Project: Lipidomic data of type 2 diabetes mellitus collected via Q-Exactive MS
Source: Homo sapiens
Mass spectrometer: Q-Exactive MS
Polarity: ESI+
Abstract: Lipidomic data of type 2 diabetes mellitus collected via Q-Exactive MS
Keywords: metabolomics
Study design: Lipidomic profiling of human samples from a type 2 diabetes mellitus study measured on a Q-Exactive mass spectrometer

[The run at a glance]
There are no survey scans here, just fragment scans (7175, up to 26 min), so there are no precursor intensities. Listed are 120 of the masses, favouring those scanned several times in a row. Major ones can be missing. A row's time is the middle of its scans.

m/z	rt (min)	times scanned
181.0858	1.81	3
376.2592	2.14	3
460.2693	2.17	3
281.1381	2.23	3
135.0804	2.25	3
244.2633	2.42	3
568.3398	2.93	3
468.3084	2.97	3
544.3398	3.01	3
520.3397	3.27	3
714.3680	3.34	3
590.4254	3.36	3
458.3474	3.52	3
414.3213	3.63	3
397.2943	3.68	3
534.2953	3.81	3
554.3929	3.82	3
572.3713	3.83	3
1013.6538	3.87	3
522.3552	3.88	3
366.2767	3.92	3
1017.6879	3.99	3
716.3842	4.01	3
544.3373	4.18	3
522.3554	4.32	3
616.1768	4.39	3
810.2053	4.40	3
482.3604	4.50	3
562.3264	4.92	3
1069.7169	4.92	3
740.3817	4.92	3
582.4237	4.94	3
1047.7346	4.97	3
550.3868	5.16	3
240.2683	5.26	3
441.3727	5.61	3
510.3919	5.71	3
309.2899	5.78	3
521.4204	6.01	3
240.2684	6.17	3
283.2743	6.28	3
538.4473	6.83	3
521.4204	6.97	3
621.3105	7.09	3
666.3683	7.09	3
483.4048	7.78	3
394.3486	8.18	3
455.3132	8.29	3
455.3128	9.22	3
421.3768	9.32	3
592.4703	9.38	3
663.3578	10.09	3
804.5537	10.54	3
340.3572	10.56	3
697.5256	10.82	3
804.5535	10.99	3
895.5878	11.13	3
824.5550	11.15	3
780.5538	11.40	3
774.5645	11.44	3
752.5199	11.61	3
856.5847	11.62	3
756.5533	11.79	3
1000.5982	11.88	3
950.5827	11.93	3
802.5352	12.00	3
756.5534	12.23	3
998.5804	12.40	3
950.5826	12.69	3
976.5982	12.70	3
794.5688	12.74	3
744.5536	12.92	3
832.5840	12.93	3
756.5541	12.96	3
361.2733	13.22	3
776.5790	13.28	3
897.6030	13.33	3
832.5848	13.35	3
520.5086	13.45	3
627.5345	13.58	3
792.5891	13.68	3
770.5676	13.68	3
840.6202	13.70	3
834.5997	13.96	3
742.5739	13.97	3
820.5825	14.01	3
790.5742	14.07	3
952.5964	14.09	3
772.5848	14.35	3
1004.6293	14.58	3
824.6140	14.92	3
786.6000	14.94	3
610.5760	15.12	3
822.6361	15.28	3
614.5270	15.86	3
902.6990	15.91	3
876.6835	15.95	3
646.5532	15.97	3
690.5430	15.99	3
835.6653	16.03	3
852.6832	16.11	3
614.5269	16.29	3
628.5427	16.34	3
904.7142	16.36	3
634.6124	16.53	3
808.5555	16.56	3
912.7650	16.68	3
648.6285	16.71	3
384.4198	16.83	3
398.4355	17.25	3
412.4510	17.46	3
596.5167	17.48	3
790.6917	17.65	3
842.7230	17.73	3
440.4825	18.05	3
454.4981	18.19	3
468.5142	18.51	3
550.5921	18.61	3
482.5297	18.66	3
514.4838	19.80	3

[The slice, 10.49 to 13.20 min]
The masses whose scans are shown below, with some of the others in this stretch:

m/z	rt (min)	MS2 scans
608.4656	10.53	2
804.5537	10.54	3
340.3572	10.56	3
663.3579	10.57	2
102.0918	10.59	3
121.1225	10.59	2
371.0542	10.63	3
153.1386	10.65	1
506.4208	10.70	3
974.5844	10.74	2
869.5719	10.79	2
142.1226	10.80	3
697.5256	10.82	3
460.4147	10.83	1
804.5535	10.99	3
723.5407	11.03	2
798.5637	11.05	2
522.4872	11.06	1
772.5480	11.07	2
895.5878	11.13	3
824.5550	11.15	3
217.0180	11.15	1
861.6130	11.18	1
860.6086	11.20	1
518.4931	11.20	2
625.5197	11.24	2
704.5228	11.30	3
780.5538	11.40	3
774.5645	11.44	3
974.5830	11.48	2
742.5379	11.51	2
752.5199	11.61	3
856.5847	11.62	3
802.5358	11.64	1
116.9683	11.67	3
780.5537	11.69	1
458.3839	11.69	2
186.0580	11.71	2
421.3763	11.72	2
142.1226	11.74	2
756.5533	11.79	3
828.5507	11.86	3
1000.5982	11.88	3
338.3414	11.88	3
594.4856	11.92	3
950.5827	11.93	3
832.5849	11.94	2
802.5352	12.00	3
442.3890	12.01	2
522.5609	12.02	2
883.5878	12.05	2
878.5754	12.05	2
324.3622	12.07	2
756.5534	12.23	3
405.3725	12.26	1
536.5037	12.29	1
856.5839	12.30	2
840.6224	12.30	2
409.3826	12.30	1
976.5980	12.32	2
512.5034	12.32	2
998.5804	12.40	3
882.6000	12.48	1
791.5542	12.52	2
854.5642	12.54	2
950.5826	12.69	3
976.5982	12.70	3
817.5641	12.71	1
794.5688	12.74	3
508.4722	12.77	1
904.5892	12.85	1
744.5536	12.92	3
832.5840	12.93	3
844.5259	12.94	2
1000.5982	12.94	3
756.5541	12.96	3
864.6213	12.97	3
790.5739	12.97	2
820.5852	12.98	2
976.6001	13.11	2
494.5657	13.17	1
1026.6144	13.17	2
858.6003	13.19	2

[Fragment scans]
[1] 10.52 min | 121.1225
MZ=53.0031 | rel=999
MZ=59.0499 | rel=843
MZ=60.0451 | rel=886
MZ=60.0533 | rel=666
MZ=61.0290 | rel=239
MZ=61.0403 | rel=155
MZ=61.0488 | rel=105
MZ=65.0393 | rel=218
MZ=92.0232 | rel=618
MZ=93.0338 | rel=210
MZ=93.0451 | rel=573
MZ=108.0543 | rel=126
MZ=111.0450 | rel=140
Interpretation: Formula: undetermined. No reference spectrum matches.

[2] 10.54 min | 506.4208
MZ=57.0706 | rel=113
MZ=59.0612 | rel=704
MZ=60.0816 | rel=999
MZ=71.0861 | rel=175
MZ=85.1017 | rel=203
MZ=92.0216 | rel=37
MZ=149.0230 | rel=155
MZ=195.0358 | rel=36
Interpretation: Best ion formula, uncertain: C31H56NO4+. The call may need more than this one scan.
Assigned peaks:
149.0230 = C8H5O3+
85.1017 = C6H13+
71.0861 = C5H11+
57.0706 = C4H9+

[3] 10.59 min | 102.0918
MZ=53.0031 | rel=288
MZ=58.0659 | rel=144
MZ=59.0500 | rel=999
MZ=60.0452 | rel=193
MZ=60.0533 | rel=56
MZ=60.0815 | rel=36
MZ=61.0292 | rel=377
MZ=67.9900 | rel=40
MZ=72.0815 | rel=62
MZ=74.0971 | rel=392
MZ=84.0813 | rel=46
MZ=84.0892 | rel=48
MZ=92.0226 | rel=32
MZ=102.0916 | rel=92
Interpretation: Best ion formula, uncertain: C5H12NO+.
Assigned peaks:
102.0916 = C5H12NO+ precursor
84.0813 = C5H10N+ loss of H2O
74.0971 = C4H12N+ loss of CO
72.0815 = C4H10N+ loss of CH2O
60.0452 = C2H6NO+ loss of C3H6
59.0500 = C3H7O+ loss of C2H5N
58.0659 = C3H8N+ loss of C2H4O

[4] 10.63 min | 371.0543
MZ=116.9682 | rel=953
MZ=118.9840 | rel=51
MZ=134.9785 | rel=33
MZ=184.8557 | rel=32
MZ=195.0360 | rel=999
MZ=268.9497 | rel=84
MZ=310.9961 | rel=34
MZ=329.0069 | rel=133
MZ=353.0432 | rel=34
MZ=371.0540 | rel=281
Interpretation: Reads as metal adduct ion.

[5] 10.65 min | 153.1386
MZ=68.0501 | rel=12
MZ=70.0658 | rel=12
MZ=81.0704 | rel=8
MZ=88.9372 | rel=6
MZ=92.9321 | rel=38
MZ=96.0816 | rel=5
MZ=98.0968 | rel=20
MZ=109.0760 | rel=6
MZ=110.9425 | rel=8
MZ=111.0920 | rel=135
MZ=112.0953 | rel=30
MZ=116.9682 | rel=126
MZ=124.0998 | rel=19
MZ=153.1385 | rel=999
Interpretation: Ion formula C9H17N2+; adduct and structure open.

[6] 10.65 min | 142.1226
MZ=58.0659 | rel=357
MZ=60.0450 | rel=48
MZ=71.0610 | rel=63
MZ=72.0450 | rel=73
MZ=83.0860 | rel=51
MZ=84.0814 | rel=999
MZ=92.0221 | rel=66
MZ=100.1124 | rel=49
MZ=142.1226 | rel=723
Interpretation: C8H16NO+; most likely C8H15NO as [M+H]+. No structure assigned.
Assigned peaks:
142.1226 = C8H16NO+ precursor
100.1124 = C6H14N+ loss of C2H2O
84.0814 = C5H10N+ loss of C3H6O
83.0860 = C6H11+ loss of C2H5NO
72.0450 = C3H6NO+ loss of C5H10
60.0450 = C2H6NO+ loss of C6H10
58.0659 = C3H8N+ loss of C5H8O

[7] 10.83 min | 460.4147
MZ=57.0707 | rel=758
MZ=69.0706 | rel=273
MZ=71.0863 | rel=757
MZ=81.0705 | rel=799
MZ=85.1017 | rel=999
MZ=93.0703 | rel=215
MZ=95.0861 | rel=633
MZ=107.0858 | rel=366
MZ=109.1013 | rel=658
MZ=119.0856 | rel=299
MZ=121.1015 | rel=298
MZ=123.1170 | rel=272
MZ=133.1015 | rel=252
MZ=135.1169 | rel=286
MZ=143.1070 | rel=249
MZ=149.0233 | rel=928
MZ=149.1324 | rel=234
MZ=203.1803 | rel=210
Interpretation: C30H54NO2+; most likely C30H50O2 as [M+NH4]+. No structure assigned.
Assigned peaks:
203.1803 = C15H23+
149.1324 = C11H17+
143.1070 = C8H15O2+
135.1169 = C10H15+
133.1015 = C10H13+
123.1170 = C9H15+
121.1015 = C9H13+
119.0856 = C9H11+
109.1013 = C8H13+
107.0858 = C8H11+
95.0861 = C7H11+
93.0703 = C7H9+
85.1017 = C6H13+
81.0705 = C6H9+
71.0863 = C5H11+
69.0706 = C5H9+
57.0707 = C4H9+

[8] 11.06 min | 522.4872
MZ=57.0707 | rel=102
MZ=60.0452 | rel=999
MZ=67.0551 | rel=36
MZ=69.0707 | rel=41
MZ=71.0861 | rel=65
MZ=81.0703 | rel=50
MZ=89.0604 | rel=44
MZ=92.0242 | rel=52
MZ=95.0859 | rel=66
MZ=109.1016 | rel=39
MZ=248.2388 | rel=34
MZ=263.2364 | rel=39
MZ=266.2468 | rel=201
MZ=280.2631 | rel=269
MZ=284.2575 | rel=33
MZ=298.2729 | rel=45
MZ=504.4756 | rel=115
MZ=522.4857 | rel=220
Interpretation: C33H64NO3+; most likely C33H65NO4 as [M+H-H2O]+. No structure assigned.
Assigned peaks:
522.4857 = C33H64NO3+ precursor
95.0859 = C7H11+
81.0703 = C6H9+
71.0861 = C5H11+
69.0707 = C5H9+
60.0452 = C2H6NO+
57.0707 = C4H9+

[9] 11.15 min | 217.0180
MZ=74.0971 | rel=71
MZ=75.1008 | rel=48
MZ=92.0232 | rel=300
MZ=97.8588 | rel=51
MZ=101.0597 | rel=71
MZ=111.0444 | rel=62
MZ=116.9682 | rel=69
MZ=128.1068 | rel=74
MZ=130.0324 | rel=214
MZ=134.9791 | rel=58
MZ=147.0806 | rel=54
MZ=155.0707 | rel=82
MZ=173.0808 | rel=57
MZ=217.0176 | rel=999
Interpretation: Low-mass fragments fit 111.0444 C6H7O2+. Formula: undetermined. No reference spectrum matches.

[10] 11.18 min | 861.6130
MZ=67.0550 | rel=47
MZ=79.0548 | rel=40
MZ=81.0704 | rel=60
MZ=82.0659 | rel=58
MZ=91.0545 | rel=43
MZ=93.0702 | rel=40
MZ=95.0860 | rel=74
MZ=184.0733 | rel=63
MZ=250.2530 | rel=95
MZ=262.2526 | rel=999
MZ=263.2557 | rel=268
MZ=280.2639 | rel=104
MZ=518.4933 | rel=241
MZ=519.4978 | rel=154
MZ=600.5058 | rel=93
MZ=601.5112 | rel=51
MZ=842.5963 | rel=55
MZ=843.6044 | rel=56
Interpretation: Ion formula C46H86NO13+; adduct and structure open. The selected precursor is its M+1 isotope peak.

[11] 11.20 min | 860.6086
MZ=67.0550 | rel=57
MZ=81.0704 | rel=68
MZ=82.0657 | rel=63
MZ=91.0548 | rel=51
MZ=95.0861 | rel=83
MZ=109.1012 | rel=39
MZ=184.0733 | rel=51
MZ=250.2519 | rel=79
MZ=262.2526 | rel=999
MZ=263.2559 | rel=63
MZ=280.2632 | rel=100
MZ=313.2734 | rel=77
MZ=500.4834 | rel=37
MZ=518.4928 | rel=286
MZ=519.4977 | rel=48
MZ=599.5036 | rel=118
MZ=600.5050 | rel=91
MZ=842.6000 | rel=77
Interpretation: Ion formula C46H86NO13+; adduct and structure open.

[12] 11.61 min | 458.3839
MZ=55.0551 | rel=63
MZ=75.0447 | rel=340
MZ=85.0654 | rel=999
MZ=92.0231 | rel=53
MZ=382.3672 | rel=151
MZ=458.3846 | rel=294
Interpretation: Best ion formula, uncertain: C26H52NO5+.
Assigned peaks:
458.3846 = C26H52NO5+ precursor
85.0654 = C5H9O+
75.0447 = C3H7O2+
55.0551 = C4H7+

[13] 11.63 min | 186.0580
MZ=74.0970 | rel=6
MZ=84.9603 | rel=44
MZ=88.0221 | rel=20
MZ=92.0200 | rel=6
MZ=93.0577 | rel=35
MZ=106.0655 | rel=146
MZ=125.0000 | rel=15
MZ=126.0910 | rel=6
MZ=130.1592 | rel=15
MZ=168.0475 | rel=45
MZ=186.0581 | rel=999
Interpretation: Best ion formula, uncertain: C8H12NO2S+.
Assigned peaks:
186.0581 = C8H12NO2S+ precursor
168.0475 = C8H10NOS+ loss of H2O
126.0910 = C7H12NO+ loss of COS
106.0655 = C7H8N+ loss of CH4O2S
93.0577 = C6H7N+•
88.0221 = C3H6NS+ loss of C5H6O2

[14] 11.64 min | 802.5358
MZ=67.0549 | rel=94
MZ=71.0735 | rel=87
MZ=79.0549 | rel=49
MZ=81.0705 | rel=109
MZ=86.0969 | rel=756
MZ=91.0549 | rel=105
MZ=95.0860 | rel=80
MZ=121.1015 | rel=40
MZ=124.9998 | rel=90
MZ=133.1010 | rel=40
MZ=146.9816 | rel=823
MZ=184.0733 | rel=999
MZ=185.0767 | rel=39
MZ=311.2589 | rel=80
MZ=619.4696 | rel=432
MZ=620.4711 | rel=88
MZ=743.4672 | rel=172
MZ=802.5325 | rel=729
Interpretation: Low-mass fragments fit 95.0860 C7H11+, 91.0549 C7H7+, 86.0969 C5H12N+, 81.0705 C6H9+, 67.0549 C5H7+. Formula: undetermined. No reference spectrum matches.

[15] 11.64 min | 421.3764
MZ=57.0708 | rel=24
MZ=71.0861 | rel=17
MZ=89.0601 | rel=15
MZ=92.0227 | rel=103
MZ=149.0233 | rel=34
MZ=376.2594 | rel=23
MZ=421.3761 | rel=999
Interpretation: Low-mass fragments fit 149.0233 C8H5O3+, 89.0601 C4H9O2+, 71.0861 C5H11+. Often a marker: 149.0233 (phthalate); isomers are possible. Formula: undetermined. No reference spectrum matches.

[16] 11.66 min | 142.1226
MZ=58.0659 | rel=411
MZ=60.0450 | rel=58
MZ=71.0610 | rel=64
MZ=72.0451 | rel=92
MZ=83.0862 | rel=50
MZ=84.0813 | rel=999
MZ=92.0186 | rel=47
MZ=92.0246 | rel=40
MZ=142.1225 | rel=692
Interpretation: C8H16NO+; most likely C8H15NO as [M+H]+. No structure assigned.
Assigned peaks:
142.1225 = C8H16NO+ precursor
84.0813 = C5H10N+ loss of C3H6O
83.0862 = C6H11+ loss of C2H5NO
72.0451 = C3H6NO+ loss of C5H10
60.0450 = C2H6NO+ loss of C6H10
58.0659 = C3H8N+ loss of C5H8O

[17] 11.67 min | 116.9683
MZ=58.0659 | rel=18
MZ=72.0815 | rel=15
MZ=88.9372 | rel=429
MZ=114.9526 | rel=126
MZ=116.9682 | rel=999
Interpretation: Reads as inorganic or metal-containing ion.

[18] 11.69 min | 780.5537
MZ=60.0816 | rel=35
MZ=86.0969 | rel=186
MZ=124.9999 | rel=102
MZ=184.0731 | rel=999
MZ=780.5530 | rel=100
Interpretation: Lipid: PC 36:5 (C44H78NO8P, [M+H]+).
Assigned peaks:
780.5530 = C44H79NO8P+ precursor
184.0731 = C5H15NO4P+
124.9999 = C2H6O4P+
86.0969 = C5H12N+

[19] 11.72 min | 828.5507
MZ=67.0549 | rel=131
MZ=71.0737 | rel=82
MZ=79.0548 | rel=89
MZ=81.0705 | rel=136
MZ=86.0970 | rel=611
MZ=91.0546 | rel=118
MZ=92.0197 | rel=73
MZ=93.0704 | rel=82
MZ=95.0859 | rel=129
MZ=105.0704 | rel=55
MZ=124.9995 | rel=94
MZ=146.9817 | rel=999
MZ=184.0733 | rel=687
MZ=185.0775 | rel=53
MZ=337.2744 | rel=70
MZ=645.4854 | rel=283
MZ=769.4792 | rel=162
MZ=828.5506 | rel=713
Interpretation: C46H80NNaO8P+; most likely C46H80NO8P as [M+Na]+. No structure assigned. Likely class: Glycerophospholipids.
Assigned peaks:
828.5506 = C46H80NNaO8P+ precursor
769.4792 = C43H71NaO8P+ loss of C3H9N
337.2744 = C21H37O3+
146.9817 = C2H5NaO4P+
105.0704 = C8H9+
95.0859 = C7H11+
93.0704 = C7H9+
91.0546 = C7H7+
86.0970 = C5H12N+
81.0705 = C6H9+
79.0548 = C6H7+
67.0549 = C5H7+

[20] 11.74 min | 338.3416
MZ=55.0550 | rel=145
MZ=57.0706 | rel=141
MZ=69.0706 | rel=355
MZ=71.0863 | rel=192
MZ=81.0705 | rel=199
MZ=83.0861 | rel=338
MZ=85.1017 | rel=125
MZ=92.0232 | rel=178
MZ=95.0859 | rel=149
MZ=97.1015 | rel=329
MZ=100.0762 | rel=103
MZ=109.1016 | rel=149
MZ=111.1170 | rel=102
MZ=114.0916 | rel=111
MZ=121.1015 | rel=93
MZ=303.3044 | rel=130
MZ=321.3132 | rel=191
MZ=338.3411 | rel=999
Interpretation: Tentatively the lipid FA 22:1 amide (C22H43NO, [M+H]+).
Assigned peaks:
338.3411 = C22H44NO+ precursor
121.1015 = C9H13+
114.0916 = C6H12NO+
111.1170 = C8H15+
109.1016 = C8H13+
100.0762 = C5H10NO+
97.1015 = C7H13+
95.0859 = C7H11+
85.1017 = C6H13+
83.0861 = C6H11+
81.0705 = C6H9+
71.0863 = C5H11+
69.0706 = C5H9+
57.0706 = C4H9+
55.0550 = C4H7+

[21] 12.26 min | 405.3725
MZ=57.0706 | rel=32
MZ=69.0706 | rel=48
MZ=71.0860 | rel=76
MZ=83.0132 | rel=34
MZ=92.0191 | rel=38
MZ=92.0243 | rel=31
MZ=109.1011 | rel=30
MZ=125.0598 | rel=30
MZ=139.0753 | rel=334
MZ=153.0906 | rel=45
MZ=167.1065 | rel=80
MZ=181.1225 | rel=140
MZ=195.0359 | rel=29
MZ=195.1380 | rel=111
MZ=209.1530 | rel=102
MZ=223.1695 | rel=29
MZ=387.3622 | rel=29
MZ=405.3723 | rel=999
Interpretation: Level 4: C27H49O2+.
Assigned peaks:
405.3723 = C27H49O2+ precursor
387.3622 = C27H47O+ loss of H2O
223.1695 = C14H23O2+ loss of C13H26
195.1380 = C12H19O2+
181.1225 = C11H17O2+
167.1065 = C10H15O2+
153.0906 = C9H13O2+
139.0753 = C8H11O2+
125.0598 = C7H9O2+
109.1011 = C8H13+
83.0132 = C4H3O2+
71.0860 = C5H11+
69.0706 = C5H9+
57.0706 = C4H9+

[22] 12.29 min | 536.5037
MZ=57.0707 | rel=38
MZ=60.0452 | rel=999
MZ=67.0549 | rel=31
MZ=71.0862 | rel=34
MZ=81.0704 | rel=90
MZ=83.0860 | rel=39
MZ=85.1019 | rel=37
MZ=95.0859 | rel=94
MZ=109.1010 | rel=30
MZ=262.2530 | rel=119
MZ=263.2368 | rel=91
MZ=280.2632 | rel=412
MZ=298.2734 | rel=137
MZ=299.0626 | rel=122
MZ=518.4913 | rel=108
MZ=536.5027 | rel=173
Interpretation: Ion formula C34H66NO3+; adduct and structure open.
Assigned peaks:
536.5027 = C34H66NO3+ precursor
263.2368 = C18H31O+
262.2530 = C18H32N+
95.0859 = C7H11+
81.0704 = C6H9+
60.0452 = C2H6NO+

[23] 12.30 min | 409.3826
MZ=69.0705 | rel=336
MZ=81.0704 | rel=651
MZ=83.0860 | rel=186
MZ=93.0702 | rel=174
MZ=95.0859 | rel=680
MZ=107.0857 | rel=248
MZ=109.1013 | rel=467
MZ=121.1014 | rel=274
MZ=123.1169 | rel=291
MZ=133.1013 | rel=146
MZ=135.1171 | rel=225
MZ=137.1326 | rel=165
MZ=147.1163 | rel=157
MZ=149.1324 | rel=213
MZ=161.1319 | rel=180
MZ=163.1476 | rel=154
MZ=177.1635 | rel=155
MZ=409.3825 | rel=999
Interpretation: Ion formula C30H49+; adduct and structure open.
Assigned peaks:
409.3825 = C30H49+ precursor
177.1635 = C13H21+
149.1324 = C11H17+
147.1163 = C11H15+
137.1326 = C10H17+
135.1171 = C10H15+
133.1013 = C10H13+
123.1169 = C9H15+
121.1014 = C9H13+
109.1013 = C8H13+
107.0857 = C8H11+
95.0859 = C7H11+
93.0702 = C7H9+
83.0860 = C6H11+
81.0704 = C6H9+
69.0705 = C5H9+

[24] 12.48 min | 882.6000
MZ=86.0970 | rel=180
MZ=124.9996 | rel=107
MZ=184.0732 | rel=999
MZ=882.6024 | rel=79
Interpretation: Lipid: PC 44:10 (C52H84NO8P, [M+H]+).
Assigned peaks:
882.6024 = C52H85NO8P+ precursor
184.0732 = C5H15NO4P+
124.9996 = C2H6O4P+
86.0970 = C5H12N+

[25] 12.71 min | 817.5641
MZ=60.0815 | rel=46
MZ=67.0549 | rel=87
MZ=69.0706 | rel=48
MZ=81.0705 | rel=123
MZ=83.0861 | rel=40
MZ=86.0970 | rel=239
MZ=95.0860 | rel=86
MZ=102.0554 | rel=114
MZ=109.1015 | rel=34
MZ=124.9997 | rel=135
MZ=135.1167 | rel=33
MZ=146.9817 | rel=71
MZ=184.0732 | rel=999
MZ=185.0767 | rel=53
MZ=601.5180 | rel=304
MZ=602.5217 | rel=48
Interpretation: Low-mass fragments fit 102.0554 C4H8NO2+, 95.0860 C7H11+, 86.0970 C5H12N+, 81.0705 C6H9+, 67.0549 C5H7+. Formula: undetermined. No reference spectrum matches.

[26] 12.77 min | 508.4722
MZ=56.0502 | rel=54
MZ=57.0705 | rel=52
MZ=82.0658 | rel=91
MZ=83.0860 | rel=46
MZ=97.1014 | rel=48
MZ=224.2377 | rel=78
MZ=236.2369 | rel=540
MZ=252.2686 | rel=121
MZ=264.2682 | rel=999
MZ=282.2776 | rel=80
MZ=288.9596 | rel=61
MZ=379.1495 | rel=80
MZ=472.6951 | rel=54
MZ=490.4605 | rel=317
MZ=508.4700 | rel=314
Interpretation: Ion formula C32H62NO3+; adduct and structure open.

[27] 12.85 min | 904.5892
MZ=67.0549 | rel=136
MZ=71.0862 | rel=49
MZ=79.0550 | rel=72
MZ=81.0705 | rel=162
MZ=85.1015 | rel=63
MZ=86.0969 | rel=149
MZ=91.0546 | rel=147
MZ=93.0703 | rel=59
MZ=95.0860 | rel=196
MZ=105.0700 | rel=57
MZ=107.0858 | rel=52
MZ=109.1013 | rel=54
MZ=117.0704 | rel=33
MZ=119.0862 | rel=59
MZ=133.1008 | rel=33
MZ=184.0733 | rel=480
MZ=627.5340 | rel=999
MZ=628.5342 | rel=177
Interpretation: Best ion formula, uncertain: C47H87NO13P+.
Assigned peaks:
184.0733 = C5H15NO4P+
119.0862 = C9H11+
109.1013 = C8H13+
107.0858 = C8H11+
105.0700 = C8H9+
95.0860 = C7H11+
93.0703 = C7H9+
91.0546 = C7H7+
86.0969 = C5H12N+
85.1015 = C6H13+
81.0705 = C6H9+
79.0550 = C6H7+
71.0862 = C5H11+
67.0549 = C5H7+

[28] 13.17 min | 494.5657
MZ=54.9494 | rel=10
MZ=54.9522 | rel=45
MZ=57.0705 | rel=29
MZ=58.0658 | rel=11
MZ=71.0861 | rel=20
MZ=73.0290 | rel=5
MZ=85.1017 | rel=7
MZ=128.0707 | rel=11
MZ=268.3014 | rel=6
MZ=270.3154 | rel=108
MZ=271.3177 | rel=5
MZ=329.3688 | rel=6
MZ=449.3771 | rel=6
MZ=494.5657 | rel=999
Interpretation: Tentatively Dihexadecyldimethylammonium, CCCCCCCCCCCCCCCC[N+](C)(C)CCCCCCCCCCCCCCCC or a related isomer (C34H72N, [M]+). Likely class: Organonitrogen compounds.
Ranked candidates:
46% Dihexadecyldimethylammonium, CCCCCCCCCCCCCCCC[N+](C)(C)CCCCCCCCCCCCCCCC as [M]+
4% dimethyl-octadecyl-tetradecylazanium, CCCCCCCCCCCCCCCCCC[N+](C)(C)CCCCCCCCCCCCCC as [M]+
3% N,N-dimethyldotriacontan-1-amine, CCCCCCCCCCCCCCCCCCCCCCCCCCCCCCCCN(C)C as [M+H]+
47% other
Assigned peaks:
494.5657 = C34H72N+ precursor
270.3154 = C18H40N+
268.3014 = C18H38N+
85.1017 = C6H13+
71.0861 = C5H11+
58.0658 = C3H8N+
57.0705 = C4H9+

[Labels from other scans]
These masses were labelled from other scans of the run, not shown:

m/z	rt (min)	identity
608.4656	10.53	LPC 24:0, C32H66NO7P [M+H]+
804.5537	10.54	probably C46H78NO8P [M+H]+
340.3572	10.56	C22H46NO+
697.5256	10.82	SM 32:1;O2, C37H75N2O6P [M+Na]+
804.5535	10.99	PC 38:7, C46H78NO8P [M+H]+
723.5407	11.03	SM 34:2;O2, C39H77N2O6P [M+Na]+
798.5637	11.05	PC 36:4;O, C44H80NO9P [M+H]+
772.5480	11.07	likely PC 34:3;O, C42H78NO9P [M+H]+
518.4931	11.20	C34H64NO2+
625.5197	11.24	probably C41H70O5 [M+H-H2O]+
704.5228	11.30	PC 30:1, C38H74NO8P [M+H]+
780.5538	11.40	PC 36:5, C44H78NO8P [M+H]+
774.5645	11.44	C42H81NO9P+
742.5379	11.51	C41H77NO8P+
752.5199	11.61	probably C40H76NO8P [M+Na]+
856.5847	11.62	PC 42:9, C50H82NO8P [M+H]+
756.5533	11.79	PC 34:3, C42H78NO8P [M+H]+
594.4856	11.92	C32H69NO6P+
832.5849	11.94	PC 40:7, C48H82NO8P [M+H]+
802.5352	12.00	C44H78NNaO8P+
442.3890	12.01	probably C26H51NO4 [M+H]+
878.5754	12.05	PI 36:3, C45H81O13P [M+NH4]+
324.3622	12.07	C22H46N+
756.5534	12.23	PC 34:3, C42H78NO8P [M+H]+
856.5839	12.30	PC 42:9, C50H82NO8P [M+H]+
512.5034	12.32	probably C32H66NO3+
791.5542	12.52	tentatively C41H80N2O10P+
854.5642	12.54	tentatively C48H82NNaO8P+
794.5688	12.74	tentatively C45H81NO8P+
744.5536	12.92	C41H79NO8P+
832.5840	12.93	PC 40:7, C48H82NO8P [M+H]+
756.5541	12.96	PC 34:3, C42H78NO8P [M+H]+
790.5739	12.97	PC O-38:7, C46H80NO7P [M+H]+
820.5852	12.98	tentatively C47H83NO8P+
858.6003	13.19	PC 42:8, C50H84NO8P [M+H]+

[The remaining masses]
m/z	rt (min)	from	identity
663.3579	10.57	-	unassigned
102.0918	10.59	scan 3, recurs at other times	tentatively C5H12NO+ (perhaps background, or a peak's tail)
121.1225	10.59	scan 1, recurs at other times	unassigned (perhaps background, or a peak's tail)
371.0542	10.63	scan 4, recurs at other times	probably a metal adduct ion (perhaps background, or a peak's tail)
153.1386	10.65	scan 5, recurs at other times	probably C9H17N2+ (perhaps background, or a peak's tail)
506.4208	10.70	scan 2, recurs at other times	tentatively C31H56NO4+ (perhaps background, or a peak's tail)
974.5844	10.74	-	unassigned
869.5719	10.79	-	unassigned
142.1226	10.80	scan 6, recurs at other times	probably C8H15NO [M+H]+ (perhaps background, or a peak's tail)
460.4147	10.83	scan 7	probably C30H50O2 [M+NH4]+
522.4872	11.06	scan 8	probably C33H65NO4 [M+H-H2O]+
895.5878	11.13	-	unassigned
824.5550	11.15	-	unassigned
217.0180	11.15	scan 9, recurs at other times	unassigned (perhaps background, or a peak's tail)
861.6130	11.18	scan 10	perhaps an isotope peak of C46H86NO13+
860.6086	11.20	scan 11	probably C46H86NO13+
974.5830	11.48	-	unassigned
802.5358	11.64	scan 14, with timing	probably [M+Na]+ of the molecule that gives 780.5537 (PC 36:5)
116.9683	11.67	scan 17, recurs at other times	probably an inorganic or metal-containing ion (perhaps background, or a peak's tail)
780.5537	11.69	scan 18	PC 36:5, C44H78NO8P [M+H]+
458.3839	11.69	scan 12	tentatively C26H52NO5+
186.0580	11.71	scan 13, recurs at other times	tentatively C8H12NO2S+ (perhaps background, or a peak's tail)
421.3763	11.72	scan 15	unassigned
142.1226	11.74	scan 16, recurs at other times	probably C8H15NO [M+H]+ (perhaps background, or a peak's tail)
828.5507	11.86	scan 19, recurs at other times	probably C46H80NO8P [M+Na]+ (perhaps background, or a peak's tail)
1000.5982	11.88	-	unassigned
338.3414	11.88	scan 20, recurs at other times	tentatively FA 22:1 amide, C22H43NO [M+H]+, usually a lab contaminant (perhaps background, or a peak's tail)
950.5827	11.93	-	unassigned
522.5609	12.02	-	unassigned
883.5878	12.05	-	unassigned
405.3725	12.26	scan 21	C27H49O2+
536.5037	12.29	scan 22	C34H66NO3+
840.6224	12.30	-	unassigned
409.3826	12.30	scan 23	C30H49+
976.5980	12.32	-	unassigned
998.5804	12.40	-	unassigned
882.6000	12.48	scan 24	PC 44:10, C52H84NO8P [M+H]+
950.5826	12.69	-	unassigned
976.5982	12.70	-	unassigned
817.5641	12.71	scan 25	unassigned
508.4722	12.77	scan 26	probably C32H62NO3+
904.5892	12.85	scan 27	tentatively C47H87NO13P+
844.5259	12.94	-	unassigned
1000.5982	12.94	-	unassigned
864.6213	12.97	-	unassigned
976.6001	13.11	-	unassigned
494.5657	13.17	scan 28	tentatively Dihexadecyldimethylammonium or an isomer, C34H72N [M]+, usually a lab contaminant
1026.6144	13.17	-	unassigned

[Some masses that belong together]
- At 11.69 min, 2 masses probably come from one molecule, PC 36:5 (C44H78NO8P): 780.5537 [M+H]+ and 802.5358 [M+Na]+.